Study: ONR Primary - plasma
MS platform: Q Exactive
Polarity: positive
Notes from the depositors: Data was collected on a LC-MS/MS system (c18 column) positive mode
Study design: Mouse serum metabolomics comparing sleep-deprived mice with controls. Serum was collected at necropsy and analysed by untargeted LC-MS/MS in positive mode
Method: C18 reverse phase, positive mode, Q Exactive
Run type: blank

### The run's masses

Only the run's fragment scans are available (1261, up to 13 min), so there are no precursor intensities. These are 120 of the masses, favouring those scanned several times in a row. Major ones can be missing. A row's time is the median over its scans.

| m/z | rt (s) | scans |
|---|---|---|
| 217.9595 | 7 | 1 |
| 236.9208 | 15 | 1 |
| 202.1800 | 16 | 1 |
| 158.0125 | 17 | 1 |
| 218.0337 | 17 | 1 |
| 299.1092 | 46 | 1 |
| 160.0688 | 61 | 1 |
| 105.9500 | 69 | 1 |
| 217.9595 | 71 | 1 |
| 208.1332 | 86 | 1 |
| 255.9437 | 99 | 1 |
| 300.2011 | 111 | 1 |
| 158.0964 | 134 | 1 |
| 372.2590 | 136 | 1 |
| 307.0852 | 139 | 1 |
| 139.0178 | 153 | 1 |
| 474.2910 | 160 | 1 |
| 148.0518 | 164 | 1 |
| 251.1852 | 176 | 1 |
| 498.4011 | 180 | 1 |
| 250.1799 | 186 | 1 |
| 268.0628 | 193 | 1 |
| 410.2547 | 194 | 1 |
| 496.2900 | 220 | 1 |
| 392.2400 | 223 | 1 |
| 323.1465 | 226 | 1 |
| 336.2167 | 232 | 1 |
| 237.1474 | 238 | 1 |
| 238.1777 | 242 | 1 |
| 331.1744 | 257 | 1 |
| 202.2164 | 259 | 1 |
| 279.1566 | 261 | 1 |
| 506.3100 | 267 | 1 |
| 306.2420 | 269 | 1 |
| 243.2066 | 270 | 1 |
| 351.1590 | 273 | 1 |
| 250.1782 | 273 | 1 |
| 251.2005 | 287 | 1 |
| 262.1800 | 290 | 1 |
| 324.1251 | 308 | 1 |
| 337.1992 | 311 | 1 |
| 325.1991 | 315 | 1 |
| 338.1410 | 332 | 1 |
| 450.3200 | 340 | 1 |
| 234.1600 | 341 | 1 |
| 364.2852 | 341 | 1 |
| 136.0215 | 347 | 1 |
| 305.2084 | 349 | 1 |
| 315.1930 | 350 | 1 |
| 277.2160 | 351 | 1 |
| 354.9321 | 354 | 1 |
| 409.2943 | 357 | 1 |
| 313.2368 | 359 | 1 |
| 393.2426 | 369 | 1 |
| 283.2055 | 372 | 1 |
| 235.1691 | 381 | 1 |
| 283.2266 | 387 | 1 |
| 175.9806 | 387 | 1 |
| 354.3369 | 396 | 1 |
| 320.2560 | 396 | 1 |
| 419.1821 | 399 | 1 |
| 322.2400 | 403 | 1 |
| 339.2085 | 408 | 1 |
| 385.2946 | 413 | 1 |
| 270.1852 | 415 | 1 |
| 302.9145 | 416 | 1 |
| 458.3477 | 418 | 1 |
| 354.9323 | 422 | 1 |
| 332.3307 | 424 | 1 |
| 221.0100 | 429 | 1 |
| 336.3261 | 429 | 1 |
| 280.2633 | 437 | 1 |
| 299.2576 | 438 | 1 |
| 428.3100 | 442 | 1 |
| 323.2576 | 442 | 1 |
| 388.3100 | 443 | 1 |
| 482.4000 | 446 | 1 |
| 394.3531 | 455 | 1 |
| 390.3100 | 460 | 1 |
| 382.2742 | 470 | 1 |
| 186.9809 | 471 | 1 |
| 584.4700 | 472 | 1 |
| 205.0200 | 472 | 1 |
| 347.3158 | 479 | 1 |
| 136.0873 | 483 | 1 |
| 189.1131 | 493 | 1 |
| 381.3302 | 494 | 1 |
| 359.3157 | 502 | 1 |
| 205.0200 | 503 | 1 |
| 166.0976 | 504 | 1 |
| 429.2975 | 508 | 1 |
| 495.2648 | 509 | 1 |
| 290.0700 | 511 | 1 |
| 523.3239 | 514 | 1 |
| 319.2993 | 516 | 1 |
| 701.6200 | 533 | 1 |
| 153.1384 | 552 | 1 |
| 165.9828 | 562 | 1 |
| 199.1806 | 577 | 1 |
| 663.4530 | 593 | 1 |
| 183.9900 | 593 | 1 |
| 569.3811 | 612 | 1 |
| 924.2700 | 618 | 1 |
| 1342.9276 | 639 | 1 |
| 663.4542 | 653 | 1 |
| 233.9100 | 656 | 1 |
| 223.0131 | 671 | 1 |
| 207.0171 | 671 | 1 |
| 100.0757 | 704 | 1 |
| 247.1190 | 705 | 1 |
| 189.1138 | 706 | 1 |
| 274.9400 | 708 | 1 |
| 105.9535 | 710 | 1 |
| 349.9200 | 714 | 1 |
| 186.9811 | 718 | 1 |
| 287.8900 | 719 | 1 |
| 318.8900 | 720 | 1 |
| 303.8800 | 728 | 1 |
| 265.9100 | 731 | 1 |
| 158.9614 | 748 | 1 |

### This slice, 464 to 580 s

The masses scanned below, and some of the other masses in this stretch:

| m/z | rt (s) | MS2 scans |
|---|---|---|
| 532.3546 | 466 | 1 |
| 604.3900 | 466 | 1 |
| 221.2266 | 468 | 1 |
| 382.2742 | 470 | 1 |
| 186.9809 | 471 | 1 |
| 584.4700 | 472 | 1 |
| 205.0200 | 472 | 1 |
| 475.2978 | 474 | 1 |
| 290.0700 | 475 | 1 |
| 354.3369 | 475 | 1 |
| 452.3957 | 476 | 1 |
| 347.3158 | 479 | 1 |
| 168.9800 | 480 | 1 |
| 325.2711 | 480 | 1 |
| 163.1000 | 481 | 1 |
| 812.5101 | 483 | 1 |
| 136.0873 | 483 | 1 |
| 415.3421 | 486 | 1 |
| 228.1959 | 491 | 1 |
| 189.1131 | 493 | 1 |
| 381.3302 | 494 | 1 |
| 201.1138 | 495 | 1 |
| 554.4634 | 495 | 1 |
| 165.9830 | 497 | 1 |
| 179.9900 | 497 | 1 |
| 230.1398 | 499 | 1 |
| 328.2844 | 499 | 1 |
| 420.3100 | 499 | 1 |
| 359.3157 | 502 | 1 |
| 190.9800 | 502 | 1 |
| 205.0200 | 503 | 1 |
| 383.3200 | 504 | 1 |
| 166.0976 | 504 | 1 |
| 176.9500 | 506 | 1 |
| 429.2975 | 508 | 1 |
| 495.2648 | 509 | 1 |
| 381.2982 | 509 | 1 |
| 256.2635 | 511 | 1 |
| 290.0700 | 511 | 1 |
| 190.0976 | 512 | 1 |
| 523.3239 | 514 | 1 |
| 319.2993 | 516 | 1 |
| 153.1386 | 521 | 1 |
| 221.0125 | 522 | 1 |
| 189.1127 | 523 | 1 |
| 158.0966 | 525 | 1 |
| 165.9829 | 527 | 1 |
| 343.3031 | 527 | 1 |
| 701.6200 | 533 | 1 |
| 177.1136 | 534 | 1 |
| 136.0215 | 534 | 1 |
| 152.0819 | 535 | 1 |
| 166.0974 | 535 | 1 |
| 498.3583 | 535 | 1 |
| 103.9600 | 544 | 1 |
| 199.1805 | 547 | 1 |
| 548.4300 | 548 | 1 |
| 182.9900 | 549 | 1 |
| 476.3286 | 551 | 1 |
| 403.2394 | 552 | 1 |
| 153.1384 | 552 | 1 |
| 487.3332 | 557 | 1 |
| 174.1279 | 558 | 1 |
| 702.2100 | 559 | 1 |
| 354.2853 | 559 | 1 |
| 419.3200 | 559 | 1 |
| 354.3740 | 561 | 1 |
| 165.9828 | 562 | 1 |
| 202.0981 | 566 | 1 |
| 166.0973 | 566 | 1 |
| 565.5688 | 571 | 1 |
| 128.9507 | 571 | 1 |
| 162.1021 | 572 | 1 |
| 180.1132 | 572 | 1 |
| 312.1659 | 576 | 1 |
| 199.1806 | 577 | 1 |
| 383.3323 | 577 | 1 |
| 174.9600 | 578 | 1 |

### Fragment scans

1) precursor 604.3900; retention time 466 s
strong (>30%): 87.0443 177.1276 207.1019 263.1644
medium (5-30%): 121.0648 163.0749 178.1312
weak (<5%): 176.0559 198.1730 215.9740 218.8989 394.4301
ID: Fragments with one fitting formula: 121.0648 C8H9O+, 87.0443 C4H7O2+.

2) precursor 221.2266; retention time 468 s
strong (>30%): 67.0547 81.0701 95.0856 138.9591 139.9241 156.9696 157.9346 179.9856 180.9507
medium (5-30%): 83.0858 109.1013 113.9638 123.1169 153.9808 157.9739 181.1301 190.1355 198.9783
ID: Ion formula C16H29+; adduct and structure open. This ion alone may not settle the call. Much of the strong signal is not assigned to this ion.

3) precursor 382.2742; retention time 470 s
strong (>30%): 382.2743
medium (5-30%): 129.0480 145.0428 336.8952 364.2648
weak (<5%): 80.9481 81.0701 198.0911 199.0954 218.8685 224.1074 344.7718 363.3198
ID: Neutral losses: H2O to 364.2648. Fragments with one fitting formula: 81.0701 C6H9+.

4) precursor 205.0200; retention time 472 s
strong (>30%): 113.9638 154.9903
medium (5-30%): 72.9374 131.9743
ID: Likely inorganic or metal-containing ion. (p = 0.80)

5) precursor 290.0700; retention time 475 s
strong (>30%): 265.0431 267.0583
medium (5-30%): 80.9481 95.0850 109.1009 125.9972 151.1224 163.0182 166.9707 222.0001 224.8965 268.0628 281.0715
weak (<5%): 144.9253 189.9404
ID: Fragments with one fitting formula: 109.1009 C8H13+, 95.0850 C7H11+.

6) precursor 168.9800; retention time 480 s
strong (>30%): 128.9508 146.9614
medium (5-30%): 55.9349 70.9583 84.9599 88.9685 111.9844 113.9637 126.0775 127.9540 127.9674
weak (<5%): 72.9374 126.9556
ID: Likely inorganic or metal-containing ion. (p = 0.80)

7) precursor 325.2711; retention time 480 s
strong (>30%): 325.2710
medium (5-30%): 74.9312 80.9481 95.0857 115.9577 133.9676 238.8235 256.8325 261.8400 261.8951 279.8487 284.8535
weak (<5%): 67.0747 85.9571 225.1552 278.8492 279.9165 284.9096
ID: Ion formula C18H38NaO3+; adduct and structure open. This ion alone may not settle the call.

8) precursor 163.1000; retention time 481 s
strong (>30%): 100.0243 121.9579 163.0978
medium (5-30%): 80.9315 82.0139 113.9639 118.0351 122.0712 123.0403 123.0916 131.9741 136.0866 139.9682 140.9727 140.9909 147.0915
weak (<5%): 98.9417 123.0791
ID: No annotation.

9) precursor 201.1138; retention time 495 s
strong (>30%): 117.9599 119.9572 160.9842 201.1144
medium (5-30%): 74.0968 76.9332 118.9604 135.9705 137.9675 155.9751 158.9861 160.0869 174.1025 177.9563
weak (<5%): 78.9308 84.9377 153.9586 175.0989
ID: Likely inorganic or metal-containing ion. (p = 0.80)

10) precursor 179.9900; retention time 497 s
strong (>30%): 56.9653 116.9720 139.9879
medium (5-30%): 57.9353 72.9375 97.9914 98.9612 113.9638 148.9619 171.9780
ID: Likely inorganic or metal-containing ion. (p = 0.80)

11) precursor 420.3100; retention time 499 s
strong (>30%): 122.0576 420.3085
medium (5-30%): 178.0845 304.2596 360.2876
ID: Candidate ion formulas, none certain: C25H42NO4+, score 0.54. Top candidate: [M+H]+ of C25H41NO4.

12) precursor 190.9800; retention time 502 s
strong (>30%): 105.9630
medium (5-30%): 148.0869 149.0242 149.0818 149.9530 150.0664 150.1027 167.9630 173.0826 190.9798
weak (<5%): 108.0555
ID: Likely inorganic or metal-containing ion. This scan alone may not settle the call. (p = 0.74)

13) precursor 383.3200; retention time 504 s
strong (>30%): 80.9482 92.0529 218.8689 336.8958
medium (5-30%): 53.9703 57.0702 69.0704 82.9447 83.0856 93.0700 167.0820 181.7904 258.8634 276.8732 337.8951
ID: Fragments with one fitting formula: 167.0820 C8H11N2O2+, 93.0700 C7H9+, 83.0856 C6H11+, 69.0704 C5H9+, 57.0702 C4H9+.

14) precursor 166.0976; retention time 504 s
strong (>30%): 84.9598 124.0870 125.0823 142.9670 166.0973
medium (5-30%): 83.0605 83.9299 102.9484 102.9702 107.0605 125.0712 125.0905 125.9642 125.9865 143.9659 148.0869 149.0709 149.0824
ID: C8H12N3O+; most likely C8H11N3O as [M+H]+. No structure assigned.

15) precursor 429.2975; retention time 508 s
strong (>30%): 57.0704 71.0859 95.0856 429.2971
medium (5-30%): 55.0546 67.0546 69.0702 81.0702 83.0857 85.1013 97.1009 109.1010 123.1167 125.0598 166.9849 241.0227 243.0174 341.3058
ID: Fragments with one fitting formula: 125.0598 C7H9O2+, 123.1167 C9H15+, 109.1010 C8H13+, 97.1009 C7H13+, 95.0856 C7H11+, 85.1013 C6H13+, 83.0857 C6H11+, 81.0702 C6H9+, 71.0859 C5H11+, 69.0702 C5H9+, 67.0546 C5H7+, 57.0704 C4H9+, 55.0546 C4H7+. Candidate ion formulas, none certain: C25H42NaO4+, score 0.48.

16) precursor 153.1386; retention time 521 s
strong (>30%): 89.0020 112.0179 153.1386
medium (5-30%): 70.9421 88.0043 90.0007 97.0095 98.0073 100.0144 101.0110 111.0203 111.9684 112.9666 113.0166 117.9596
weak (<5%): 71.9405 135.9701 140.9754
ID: Tentative composition C9H17N2+. This spectrum alone may not be enough to confirm it. Much of the strong signal is not assigned to this ion.

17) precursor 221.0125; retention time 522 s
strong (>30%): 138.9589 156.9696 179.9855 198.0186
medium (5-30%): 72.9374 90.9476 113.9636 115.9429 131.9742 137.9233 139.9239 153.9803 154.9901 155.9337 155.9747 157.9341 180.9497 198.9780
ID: Likely inorganic or metal-containing ion. (p = 0.80)

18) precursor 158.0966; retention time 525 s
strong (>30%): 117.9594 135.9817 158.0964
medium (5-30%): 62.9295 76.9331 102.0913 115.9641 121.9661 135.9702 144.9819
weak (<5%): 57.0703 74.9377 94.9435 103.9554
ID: Likely inorganic or metal-containing ion. This scan alone may not settle the call. (p = 0.78)

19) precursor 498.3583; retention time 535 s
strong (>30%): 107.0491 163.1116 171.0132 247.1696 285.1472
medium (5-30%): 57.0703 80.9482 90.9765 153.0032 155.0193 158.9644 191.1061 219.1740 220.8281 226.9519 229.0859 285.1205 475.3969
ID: Tentative composition C31H48NO4+. (p = 0.65).
Peak formulas, by exact mass:
- 247.1696 C16H23O2+
- 229.0859 C14H13O3+
- 219.1740 C15H23O+
- 191.1061 C12H15O2+
- 163.1116 C11H15O+
- 107.0491 C7H7O+
- 57.0703 C4H9+

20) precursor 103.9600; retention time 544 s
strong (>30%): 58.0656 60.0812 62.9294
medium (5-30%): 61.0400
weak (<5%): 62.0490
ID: No confident match or formula.

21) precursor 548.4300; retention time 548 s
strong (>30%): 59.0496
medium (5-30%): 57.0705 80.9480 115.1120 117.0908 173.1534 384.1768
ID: Tentative composition C33H58NO5+. (p = 0.51).
Peak formulas, by exact mass:
- 173.1534 C10H21O2+
- 117.0908 C6H13O2+
- 115.1120 C7H15O+
- 59.0496 C3H7O+
- 57.0705 C4H9+

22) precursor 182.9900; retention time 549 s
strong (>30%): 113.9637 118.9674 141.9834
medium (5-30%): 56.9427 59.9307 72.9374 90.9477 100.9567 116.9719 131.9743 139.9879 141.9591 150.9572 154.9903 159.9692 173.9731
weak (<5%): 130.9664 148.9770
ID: Likely inorganic or metal-containing ion. (p = 0.80)

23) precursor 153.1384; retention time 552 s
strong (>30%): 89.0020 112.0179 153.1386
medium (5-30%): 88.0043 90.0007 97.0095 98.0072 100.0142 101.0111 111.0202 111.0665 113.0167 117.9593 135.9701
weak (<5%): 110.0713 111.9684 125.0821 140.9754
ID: Tentative composition C9H17N2+. This spectrum alone may not be enough to confirm it. Much of the strong signal is not assigned to this ion.

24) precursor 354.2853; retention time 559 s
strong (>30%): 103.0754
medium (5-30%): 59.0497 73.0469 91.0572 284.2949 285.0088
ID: C17H40NO6+; most likely C17H36O6 as [M+NH4]+. No structure assigned. (p = 0.72). Likely class: Organooxygen compounds.
Possible structures for C17H36O6 [M+NH4]+ (probability):
- 0.21 CCCCOCCOCCOCOCCOCCOCCCC
- 0.07 CCCCCCOCCOCCOCCOCCOCCOC
- 0.72 not listed
Peak formulas, by exact mass:
- 103.0754 C5H11O2+
- 59.0497 C3H7O+

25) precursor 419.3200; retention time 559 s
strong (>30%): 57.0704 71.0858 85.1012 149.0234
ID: Fragments with one fitting formula: 85.1012 C6H13+, 71.0858 C5H11+, 57.0704 C4H9+. Candidate ion formulas, none certain: C23H47O4S+, score 0.30.

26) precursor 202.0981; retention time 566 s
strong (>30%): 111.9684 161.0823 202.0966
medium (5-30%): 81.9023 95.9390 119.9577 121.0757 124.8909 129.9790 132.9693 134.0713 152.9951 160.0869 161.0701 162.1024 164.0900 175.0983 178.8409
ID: Neutral losses: C2H2O to 160.0869. Fragments with one fitting formula: 162.1024 C9H12N3+, 161.0823 C8H9N4+, 160.0869 C9H10N3+, 134.0713 C7H8N3+, 121.0757 C7H9N2+.

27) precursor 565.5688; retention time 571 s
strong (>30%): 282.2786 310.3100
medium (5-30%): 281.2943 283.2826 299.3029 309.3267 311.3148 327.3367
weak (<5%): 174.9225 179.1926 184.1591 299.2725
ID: [M+H]+ of C36H72N2O2; probably N-[2-(hexadecanoylamino)ethyl]octadecanamide, CCCCCCCCCCCCCCCCCC(=O)NCCNC(=O)CCCCCCCCCCCCCCC or a near isomer. (p = 0.73).
Peak formulas, by exact mass:
- 327.3367 C20H43N2O+
- 310.3100 C20H40NO+
- 309.3267 C20H41N2+
- 299.2725 C22H35+
- 282.2786 C18H36NO+
- 281.2943 C18H37N2+

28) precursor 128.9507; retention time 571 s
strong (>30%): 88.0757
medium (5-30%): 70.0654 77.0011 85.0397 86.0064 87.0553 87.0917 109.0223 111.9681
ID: Not annotated.

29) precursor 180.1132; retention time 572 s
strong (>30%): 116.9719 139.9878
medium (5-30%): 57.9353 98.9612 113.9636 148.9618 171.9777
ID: Tentative composition C9H14N3O+. This ion alone may not settle the call. Much of the strong signal is not assigned to this ion.

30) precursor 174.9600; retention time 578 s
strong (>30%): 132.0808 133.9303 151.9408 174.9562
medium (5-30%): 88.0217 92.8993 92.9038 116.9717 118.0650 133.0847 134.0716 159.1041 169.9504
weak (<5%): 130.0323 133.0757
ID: Likely inorganic or metal-containing ion. This scan alone may not settle the call. (p = 0.78)

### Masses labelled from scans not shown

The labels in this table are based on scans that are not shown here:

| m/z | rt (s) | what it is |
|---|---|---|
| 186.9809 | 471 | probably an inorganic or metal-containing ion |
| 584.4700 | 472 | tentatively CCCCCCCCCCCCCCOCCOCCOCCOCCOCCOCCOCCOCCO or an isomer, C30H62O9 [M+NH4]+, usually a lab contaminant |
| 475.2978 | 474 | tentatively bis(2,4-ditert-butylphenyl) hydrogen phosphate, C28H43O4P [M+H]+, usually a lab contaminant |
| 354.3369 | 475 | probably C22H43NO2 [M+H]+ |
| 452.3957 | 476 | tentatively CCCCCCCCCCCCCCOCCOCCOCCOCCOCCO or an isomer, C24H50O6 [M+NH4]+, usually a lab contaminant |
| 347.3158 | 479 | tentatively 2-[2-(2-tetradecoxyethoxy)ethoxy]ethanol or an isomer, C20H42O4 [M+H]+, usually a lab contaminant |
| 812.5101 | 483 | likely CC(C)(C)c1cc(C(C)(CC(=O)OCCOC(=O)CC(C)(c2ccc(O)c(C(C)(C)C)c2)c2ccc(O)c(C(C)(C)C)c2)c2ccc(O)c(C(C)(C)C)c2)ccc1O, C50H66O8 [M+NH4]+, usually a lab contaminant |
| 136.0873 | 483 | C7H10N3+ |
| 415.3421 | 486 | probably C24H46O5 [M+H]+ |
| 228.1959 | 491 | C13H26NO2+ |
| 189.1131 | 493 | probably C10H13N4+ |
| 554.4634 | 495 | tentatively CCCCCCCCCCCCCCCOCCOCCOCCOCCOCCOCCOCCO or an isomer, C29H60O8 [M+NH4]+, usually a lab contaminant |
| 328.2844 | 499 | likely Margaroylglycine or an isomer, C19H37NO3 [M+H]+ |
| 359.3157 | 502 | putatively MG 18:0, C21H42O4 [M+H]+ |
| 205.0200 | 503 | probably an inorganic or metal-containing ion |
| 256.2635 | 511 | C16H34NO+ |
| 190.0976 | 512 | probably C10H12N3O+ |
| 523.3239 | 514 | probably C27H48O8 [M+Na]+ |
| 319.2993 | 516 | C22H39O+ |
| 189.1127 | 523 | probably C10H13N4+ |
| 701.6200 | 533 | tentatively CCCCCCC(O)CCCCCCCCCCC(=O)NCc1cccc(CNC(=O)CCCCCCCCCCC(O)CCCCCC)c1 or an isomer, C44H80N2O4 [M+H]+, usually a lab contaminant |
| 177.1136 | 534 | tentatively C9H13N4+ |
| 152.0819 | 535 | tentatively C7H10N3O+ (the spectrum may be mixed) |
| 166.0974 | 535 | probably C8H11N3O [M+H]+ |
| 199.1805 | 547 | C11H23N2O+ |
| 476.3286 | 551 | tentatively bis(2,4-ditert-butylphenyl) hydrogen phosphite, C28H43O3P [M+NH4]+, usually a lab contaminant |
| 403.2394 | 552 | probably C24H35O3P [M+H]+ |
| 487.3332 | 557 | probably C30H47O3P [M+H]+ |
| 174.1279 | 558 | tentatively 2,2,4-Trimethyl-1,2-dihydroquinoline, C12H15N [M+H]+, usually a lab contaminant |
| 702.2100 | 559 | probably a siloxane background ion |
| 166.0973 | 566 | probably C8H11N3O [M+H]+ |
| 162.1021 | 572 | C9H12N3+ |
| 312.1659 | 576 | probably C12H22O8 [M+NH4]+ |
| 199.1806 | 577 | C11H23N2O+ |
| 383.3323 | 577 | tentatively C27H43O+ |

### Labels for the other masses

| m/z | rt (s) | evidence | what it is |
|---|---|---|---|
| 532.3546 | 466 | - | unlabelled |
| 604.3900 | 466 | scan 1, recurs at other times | unlabelled (perhaps background, or a peak's tail) |
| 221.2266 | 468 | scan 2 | probably C16H29+ (the spectrum may be mixed) |
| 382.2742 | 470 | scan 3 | unlabelled |
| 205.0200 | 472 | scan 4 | probably an inorganic or metal-containing ion |
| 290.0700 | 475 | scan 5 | unlabelled |
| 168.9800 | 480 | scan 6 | probably an inorganic or metal-containing ion |
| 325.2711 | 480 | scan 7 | probably C18H38NaO3+ |
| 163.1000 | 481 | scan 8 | unlabelled |
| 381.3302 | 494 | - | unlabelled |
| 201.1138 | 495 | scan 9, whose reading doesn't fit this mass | unlabelled |
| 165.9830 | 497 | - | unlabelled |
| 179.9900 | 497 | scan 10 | probably an inorganic or metal-containing ion |
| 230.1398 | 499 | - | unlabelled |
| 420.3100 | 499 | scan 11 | unlabelled |
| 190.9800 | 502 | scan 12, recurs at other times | probably an inorganic or metal-containing ion (perhaps background, or a peak's tail) |
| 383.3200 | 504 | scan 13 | unlabelled |
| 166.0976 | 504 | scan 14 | probably C8H11N3O [M+H]+ |
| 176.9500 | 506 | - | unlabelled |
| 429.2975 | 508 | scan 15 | unlabelled |
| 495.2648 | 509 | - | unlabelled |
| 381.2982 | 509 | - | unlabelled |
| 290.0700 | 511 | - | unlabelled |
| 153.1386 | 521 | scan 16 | tentatively C9H17N2+ (the spectrum may be mixed) |
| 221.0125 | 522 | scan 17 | probably an inorganic or metal-containing ion |
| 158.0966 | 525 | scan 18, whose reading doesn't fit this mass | unlabelled |
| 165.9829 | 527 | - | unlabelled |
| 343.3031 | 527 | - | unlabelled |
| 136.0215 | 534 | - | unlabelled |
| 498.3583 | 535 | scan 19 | tentatively C31H48NO4+ |
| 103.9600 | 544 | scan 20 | unlabelled |
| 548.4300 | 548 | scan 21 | tentatively C33H58NO5+ |
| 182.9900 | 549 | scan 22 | probably an inorganic or metal-containing ion |
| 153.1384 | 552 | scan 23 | tentatively C9H17N2+ (the spectrum may be mixed) |
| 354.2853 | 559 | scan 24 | probably C17H36O6 [M+NH4]+ |
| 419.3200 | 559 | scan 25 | unlabelled |
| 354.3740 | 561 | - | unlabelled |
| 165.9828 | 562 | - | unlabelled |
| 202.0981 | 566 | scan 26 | unlabelled |
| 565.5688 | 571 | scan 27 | likely N-[2-(hexadecanoylamino)ethyl]octadecanamide or an isomer, C36H72N2O2 [M+H]+, usually a lab contaminant |
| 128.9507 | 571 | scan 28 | unlabelled |
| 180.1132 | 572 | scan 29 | tentatively C9H14N3O+ (the spectrum may be mixed) |
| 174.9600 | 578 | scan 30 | probably an inorganic or metal-containing ion |